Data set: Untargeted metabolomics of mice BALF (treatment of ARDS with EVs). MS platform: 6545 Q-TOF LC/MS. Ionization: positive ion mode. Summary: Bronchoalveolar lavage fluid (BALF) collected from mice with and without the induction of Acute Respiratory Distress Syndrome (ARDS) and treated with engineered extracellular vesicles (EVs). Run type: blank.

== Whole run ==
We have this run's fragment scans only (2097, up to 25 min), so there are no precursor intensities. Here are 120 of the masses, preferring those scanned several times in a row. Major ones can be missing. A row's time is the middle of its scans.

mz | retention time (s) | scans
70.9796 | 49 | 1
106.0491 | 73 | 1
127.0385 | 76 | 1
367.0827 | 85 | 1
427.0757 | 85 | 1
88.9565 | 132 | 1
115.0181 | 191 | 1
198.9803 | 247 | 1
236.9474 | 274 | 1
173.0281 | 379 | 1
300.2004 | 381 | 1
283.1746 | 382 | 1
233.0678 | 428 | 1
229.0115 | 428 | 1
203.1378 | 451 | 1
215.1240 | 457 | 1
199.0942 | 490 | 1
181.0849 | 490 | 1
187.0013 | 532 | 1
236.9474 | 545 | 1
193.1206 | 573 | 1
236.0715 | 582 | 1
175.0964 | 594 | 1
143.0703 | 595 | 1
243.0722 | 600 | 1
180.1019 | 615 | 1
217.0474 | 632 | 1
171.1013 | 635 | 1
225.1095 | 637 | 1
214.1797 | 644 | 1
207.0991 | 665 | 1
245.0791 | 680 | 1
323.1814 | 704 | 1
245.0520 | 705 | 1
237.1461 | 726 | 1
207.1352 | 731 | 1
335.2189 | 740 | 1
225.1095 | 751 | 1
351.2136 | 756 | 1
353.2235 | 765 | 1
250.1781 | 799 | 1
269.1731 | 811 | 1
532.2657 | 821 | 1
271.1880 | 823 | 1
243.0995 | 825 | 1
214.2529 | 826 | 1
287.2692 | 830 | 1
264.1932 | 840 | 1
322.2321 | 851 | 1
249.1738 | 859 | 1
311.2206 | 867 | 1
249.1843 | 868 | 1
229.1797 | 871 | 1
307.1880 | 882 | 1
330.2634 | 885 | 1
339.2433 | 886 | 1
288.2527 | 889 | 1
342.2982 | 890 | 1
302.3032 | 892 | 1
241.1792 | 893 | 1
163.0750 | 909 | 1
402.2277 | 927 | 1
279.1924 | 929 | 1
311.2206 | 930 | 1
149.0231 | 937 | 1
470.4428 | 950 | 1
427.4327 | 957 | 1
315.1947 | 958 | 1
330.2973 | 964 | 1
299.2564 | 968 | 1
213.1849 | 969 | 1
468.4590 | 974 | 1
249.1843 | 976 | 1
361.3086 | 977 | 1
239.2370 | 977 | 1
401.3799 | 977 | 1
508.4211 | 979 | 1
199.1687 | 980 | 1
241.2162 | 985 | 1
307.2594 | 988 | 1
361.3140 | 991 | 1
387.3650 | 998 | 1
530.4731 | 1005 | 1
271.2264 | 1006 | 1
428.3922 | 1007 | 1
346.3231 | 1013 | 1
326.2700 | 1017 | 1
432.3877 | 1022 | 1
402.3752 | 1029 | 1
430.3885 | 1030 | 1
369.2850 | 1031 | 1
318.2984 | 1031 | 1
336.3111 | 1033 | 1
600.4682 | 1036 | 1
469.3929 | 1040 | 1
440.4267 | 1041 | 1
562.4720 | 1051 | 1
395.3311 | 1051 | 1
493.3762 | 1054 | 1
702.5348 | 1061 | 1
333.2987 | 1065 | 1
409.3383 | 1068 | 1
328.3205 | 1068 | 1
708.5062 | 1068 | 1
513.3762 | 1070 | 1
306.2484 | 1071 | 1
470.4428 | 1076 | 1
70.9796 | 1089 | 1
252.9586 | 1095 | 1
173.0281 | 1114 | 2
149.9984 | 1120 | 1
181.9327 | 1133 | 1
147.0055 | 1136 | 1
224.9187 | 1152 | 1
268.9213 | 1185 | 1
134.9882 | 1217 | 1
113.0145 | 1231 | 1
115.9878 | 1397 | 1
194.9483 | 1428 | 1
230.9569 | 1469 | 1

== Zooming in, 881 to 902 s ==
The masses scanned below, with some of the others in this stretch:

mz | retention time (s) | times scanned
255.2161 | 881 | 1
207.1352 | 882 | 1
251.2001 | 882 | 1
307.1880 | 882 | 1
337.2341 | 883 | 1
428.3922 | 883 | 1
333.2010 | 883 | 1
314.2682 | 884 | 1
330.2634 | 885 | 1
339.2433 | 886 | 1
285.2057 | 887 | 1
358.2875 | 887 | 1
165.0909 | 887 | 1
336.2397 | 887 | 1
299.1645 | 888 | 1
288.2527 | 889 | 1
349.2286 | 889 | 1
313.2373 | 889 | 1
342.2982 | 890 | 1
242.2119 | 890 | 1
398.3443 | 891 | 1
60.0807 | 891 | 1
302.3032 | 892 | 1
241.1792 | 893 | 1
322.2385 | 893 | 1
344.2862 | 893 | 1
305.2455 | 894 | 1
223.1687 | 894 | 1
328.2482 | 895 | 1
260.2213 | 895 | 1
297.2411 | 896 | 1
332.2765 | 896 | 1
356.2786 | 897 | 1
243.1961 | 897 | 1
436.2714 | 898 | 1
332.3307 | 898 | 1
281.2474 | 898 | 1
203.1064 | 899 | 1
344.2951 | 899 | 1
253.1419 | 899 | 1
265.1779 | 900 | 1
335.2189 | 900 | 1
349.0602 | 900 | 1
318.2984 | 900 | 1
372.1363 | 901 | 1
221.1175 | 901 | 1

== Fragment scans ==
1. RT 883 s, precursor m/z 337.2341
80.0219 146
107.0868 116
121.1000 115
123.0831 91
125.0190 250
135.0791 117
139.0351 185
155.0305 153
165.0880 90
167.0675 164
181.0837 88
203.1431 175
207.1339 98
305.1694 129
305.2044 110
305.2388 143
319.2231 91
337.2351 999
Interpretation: Losses from the precursor: H2O to 319.2231. Low-mass fragments fit 107.0868 C8H11+.

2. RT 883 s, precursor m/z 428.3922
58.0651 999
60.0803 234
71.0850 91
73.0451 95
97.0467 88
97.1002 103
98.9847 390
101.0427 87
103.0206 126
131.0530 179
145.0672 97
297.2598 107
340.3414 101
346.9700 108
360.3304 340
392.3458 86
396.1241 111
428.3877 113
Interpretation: Losses from the precursor: C5H8 to 360.3304. Low-mass fragments fit 97.1002 C7H13+, 71.0850 C5H11+, 60.0803 C3H10N+, 58.0651 C3H8N+.

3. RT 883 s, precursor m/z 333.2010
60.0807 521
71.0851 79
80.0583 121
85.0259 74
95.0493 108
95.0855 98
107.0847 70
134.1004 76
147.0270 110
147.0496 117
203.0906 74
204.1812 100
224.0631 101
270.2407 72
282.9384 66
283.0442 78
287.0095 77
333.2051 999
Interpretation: Low-mass fragments fit 95.0855 C7H11+, 71.0851 C5H11+, 60.0807 C3H10N+.

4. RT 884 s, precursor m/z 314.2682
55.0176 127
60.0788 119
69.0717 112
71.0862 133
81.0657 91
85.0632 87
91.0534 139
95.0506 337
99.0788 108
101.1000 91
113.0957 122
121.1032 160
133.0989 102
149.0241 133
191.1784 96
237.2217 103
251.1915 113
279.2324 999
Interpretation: Ion formula probably C18H36NO3+.
Annotated peaks:
  m/z 279.2324 C18H31O2+ (loss of H2O + NH3)
  m/z 237.2217 C16H29O+ (loss of C2H7NO2)
  m/z 113.0957 C7H13O+
  m/z 95.0506 C6H7O+
  m/z 91.0534 C7H7+
  m/z 71.0862 C5H11+
  m/z 55.0176 C3H3O+

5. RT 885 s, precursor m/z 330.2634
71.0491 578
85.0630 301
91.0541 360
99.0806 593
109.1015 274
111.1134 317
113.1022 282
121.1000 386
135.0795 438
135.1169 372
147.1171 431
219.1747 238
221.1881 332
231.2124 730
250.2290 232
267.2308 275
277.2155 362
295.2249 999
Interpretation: Ion formula probably C18H36NO4+.
Annotated peaks:
  m/z 295.2249 C18H31O3+ (loss of H2O + NH3)
  m/z 277.2155 C18H29O2+ (loss of 2 H2O + NH3)
  m/z 267.2308 C17H31O2+ (loss of CH5NO2)
  m/z 231.2124 C17H27+
  m/z 219.1747 C15H23O+
  m/z 147.1171 C11H15+
  m/z 135.1169 C10H15+
  m/z 135.0795 C9H11O+
  m/z 109.1015 C8H13+
  m/z 99.0806 C6H11O+
  m/z 91.0541 C7H7+
  m/z 71.0491 C4H7O+

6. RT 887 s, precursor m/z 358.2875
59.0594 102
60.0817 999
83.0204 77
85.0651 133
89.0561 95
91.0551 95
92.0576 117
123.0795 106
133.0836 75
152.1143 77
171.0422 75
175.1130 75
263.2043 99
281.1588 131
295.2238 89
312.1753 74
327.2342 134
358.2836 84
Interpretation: Candidate ion formulas, none certain: C22H36N3O+, score 0.09. Low-mass fragments fit 91.0551 C7H7+, 60.0817 C3H10N+, 59.0594 C2H7N2+.

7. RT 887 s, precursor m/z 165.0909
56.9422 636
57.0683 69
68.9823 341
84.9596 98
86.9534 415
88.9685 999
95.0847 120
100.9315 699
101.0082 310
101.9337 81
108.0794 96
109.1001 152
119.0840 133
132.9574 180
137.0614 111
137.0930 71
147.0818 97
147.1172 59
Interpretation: Ion formula probably C10H13O2+. A better scan would help confirm this. Some main peaks are unassigned, so the spectrum may be mixed.

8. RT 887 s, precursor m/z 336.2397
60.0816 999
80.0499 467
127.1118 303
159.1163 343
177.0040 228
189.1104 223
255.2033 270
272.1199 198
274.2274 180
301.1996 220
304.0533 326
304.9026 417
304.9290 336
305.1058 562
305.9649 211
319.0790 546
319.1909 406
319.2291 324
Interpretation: Low-mass fragments fit 80.0499 C5H6N+, 60.0816 C3H10N+.

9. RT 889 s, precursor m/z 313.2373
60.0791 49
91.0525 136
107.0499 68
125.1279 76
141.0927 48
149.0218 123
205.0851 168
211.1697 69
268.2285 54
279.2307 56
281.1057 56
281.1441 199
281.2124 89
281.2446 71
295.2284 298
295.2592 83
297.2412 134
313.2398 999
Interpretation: Ion formula probably C18H33O4+.

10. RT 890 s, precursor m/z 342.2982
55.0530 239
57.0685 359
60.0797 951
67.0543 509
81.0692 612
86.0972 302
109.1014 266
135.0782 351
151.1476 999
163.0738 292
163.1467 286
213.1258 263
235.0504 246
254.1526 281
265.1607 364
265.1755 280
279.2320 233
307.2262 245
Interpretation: Low-mass fragments fit 109.1014 C8H13+, 86.0972 C5H12N+, 67.0543 C5H7+, 60.0797 C3H10N+, 55.0530 C4H7+. Often a marker: 86.0972 (leucine or isoleucine immonium); isomers are possible.

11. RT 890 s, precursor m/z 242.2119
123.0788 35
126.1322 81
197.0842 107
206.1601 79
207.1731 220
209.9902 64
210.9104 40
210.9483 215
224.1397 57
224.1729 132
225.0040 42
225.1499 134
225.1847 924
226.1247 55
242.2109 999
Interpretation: The ion is C14H28NO2+.
Annotated peaks:
  m/z 242.2109 C14H28NO2+ precursor
  m/z 225.1847 C14H25O2+ (loss of NH3)
  m/z 207.1731 C14H23O+ (loss of H2O + NH3)

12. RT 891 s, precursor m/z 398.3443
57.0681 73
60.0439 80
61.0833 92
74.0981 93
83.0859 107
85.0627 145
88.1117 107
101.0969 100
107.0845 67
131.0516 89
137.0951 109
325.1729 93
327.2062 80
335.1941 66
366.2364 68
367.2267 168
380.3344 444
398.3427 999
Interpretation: Losses from the precursor: H2O to 380.3344. Low-mass fragments fit 101.0969 C6H13O+, 88.1117 C5H14N+, 83.0859 C6H11+, 60.0439 C2H6NO+.

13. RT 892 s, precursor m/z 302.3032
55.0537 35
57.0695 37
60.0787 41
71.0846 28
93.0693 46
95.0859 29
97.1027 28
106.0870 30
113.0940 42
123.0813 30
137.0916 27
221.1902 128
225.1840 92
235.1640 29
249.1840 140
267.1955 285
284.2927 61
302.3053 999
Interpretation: Losses from the precursor: H2O to 284.2927. Low-mass fragments fit 95.0859 C7H11+, 71.0846 C5H11+, 57.0695 C4H9+, 55.0537 C4H7+.

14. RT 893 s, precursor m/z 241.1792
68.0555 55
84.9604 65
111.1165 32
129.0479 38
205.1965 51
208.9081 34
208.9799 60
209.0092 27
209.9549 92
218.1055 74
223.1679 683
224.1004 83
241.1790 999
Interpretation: Candidate ion formulas, none certain: C14H25O3+, score 0.74. Top candidate: [M+H]+ of C14H24O3. Assuming C14H25O3+: fragment formulas: 223.1679 C14H23O2+, 111.1165 C8H15+. Losses from the precursor: H2O to 223.1679.

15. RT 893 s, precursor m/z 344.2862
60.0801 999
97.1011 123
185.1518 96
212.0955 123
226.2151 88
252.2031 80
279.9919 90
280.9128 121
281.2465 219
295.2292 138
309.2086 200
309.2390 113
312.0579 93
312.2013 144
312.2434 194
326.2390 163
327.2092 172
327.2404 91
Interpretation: Low-mass fragments fit 97.1011 C7H13+, 60.0801 C3H10N+.

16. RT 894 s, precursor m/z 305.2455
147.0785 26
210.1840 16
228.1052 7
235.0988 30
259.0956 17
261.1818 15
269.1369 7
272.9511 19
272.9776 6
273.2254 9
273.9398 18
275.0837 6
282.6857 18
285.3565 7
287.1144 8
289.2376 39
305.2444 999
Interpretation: Ion formula probably C18H34NaO2+. This ion alone may not settle the call.

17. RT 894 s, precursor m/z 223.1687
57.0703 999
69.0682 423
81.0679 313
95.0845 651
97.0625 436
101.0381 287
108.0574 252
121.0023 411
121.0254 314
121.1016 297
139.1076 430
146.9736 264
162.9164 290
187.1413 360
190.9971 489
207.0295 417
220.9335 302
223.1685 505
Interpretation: Low-mass fragments fit 121.1016 C9H13+, 57.0703 C4H9+.

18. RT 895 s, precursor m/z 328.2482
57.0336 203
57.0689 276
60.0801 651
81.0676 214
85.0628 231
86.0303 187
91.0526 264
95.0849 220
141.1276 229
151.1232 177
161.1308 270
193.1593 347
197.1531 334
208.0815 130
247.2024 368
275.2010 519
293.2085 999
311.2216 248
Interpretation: The ion is C18H34NO4+.

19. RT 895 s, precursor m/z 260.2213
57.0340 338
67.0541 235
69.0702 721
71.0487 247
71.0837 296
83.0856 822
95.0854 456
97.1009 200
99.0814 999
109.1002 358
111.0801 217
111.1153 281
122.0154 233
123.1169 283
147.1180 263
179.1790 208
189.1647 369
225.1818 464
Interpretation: Candidate ion formulas, none certain: C14H30NO3+, score 0.33. Low-mass fragments fit 99.0814 C6H11O+, 97.1009 C7H13+, 83.0856 C6H11+, 69.0702 C5H9+, 57.0340 C3H5O+.

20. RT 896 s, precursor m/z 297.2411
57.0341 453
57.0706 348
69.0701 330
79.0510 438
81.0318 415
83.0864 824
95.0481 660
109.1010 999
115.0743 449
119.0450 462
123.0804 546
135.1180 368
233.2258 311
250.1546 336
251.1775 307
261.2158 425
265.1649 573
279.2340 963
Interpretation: Candidate ion formulas, none certain: C18H33O3+, score 0.74. Assuming C18H33O3+: fragments: 279.2340 C18H31O2+, 233.2258 C17H29+, 135.1180 C10H15+, 123.0804 C8H11O+, 115.0743 C6H11O2+, 109.1010 C8H13+, 95.0481 C6H7O+, 83.0864 C6H11+, 69.0701 C5H9+, 57.0706 C4H9+, 57.0341 C3H5O+. Losses from the precursor: CH2O2 + H2O to 233.2258.

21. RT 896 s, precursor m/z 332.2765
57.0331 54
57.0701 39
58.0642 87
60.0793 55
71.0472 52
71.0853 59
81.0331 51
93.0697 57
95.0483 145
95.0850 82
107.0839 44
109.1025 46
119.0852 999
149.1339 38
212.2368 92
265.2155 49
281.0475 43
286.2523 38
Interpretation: Low-mass fragments fit 93.0697 C7H9+, 71.0853 C5H11+, 58.0642 C3H8N+, 57.0331 C3H5O+.

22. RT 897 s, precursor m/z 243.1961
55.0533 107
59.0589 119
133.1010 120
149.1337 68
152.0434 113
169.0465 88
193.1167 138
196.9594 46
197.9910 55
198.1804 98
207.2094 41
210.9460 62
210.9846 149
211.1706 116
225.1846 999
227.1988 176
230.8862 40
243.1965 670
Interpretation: C14H27O3+; most likely C14H26O3 as [M+H]+. No structure assigned.
Annotated peaks:
  m/z 243.1965 C14H27O3+ precursor
  m/z 225.1846 C14H25O2+ (loss of H2O)
  m/z 211.1706 C13H23O2+ (loss of CH4O)
  m/z 149.1337 C11H17+
  m/z 133.1010 C10H13+
  m/z 55.0533 C4H7+

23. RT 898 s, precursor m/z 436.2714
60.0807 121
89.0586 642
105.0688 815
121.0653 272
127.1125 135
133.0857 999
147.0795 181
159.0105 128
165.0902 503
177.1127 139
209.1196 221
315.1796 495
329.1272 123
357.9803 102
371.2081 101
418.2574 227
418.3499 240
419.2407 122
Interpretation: The ion is C24H38NO6+.
Annotated peaks:
  m/z 419.2407 C24H35O6+ (loss of NH3)
  m/z 418.2574 C24H36NO5+ (loss of H2O)
  m/z 315.1796 C16H27O6+
  m/z 165.0902 C10H13O2+
  m/z 147.0795 C10H11O+
  m/z 127.1125 C8H15O+
  m/z 121.0653 C8H9O+
  m/z 105.0688 C8H9+

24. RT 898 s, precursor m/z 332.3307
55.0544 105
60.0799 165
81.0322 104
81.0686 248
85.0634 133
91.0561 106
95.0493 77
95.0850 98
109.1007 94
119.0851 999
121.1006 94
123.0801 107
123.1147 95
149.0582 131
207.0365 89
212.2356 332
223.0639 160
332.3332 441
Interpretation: Ion formula probably C21H43NNa+.

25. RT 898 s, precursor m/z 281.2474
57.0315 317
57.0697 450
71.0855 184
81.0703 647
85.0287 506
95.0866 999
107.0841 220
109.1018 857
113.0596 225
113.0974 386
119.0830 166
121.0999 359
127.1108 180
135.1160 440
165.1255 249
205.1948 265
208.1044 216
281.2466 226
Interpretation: Ion formula probably C18H33O2+.
Annotated peaks:
  m/z 281.2466 C18H33O2+ precursor
  m/z 205.1948 C15H25+ (loss of C3H8O2)
  m/z 135.1160 C10H15+
  m/z 127.1108 C8H15O+
  m/z 113.0974 C7H13O+
  m/z 113.0596 C6H9O2+
  m/z 109.1018 C8H13+
  m/z 95.0866 C7H11+
  m/z 85.0287 C4H5O2+
  m/z 81.0703 C6H9+
  m/z 71.0855 C5H11+
  m/z 57.0697 C4H9+

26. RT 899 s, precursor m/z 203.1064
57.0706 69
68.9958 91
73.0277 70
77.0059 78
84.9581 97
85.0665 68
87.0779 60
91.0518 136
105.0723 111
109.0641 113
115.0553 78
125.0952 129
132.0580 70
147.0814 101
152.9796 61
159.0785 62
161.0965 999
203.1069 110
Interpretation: Ion formula probably C13H15O2+.
Annotated peaks:
  m/z 203.1069 C13H15O2+ precursor
  m/z 161.0965 C11H13O+ (loss of C2H2O)
  m/z 147.0814 C10H11O+ (loss of C3H4O)
  m/z 115.0553 C9H7+ (loss of C4H8O2)
  m/z 109.0641 C7H9O+ (loss of C6H6O)
  m/z 73.0277 C3H5O2+
  m/z 57.0706 C4H9+

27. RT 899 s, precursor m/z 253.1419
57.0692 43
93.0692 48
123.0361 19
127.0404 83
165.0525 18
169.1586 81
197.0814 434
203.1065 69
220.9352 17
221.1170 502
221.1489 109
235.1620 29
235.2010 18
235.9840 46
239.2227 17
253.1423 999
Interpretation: C12H22NaO4+; most likely C12H22O4 as [M+Na]+. No structure assigned.

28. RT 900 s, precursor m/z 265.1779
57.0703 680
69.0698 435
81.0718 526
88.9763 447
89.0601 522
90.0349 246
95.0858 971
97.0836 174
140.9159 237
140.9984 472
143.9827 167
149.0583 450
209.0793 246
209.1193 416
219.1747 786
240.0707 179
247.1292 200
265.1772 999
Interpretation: Comes out with scan 22, and the two masses fit one molecule, C14H26O3, as [M+H]+ there and [M+Na]+ here. The ion is then C14H26NaO3+.

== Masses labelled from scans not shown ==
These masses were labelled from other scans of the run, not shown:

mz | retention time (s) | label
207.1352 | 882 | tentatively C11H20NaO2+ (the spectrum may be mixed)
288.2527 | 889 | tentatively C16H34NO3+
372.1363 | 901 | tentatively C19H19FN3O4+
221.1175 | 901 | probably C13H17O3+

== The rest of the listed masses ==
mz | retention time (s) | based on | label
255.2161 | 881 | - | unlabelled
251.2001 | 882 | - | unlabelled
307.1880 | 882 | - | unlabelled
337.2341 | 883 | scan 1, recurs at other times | unlabelled (perhaps background, or a peak's tail)
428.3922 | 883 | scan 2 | unlabelled
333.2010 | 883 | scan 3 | unlabelled
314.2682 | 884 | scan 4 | tentatively C18H36NO3+
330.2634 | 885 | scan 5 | tentatively C18H36NO4+
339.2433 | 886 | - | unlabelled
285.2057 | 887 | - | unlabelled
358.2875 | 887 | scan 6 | unlabelled
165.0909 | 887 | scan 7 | tentatively C10H13O2+ (the spectrum may be mixed)
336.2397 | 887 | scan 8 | unlabelled
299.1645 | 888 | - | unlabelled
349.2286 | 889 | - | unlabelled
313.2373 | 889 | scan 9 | tentatively C18H33O4+
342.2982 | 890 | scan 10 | unlabelled
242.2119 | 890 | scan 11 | C14H28NO2+
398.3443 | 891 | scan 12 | unlabelled
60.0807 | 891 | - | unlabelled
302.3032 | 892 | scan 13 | unlabelled
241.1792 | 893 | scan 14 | unlabelled
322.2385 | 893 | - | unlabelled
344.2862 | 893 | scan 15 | unlabelled
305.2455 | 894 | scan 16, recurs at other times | tentatively C18H34NaO2+ (perhaps background, or a peak's tail)
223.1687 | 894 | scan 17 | unlabelled
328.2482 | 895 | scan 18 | probably C18H34NO4+
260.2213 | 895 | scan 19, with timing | probably [M+NH4]+ of the molecule that gives 243.1961 (C14H26O3)
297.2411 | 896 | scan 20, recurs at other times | unlabelled (perhaps background, or a peak's tail)
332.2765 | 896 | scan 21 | unlabelled
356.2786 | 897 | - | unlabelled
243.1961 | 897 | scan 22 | probably C14H26O3 [M+H]+
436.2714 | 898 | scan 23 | C24H38NO6+
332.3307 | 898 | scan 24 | tentatively C21H43NNa+
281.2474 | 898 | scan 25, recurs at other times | tentatively C18H33O2+ (perhaps background, or a peak's tail)
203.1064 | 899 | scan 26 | tentatively C13H15O2+
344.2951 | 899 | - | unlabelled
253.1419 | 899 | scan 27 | probably C12H22O4 [M+Na]+
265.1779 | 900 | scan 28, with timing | probably [M+Na]+ of the molecule that gives 243.1961 (C14H26O3)
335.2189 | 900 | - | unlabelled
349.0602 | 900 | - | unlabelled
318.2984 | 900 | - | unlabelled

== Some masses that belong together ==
- At 897 s, 3 masses probably come from one molecule, C14H26O3: 243.1961 [M+H]+, 265.1779 [M+Na]+ and 260.2213 [M+NH4]+.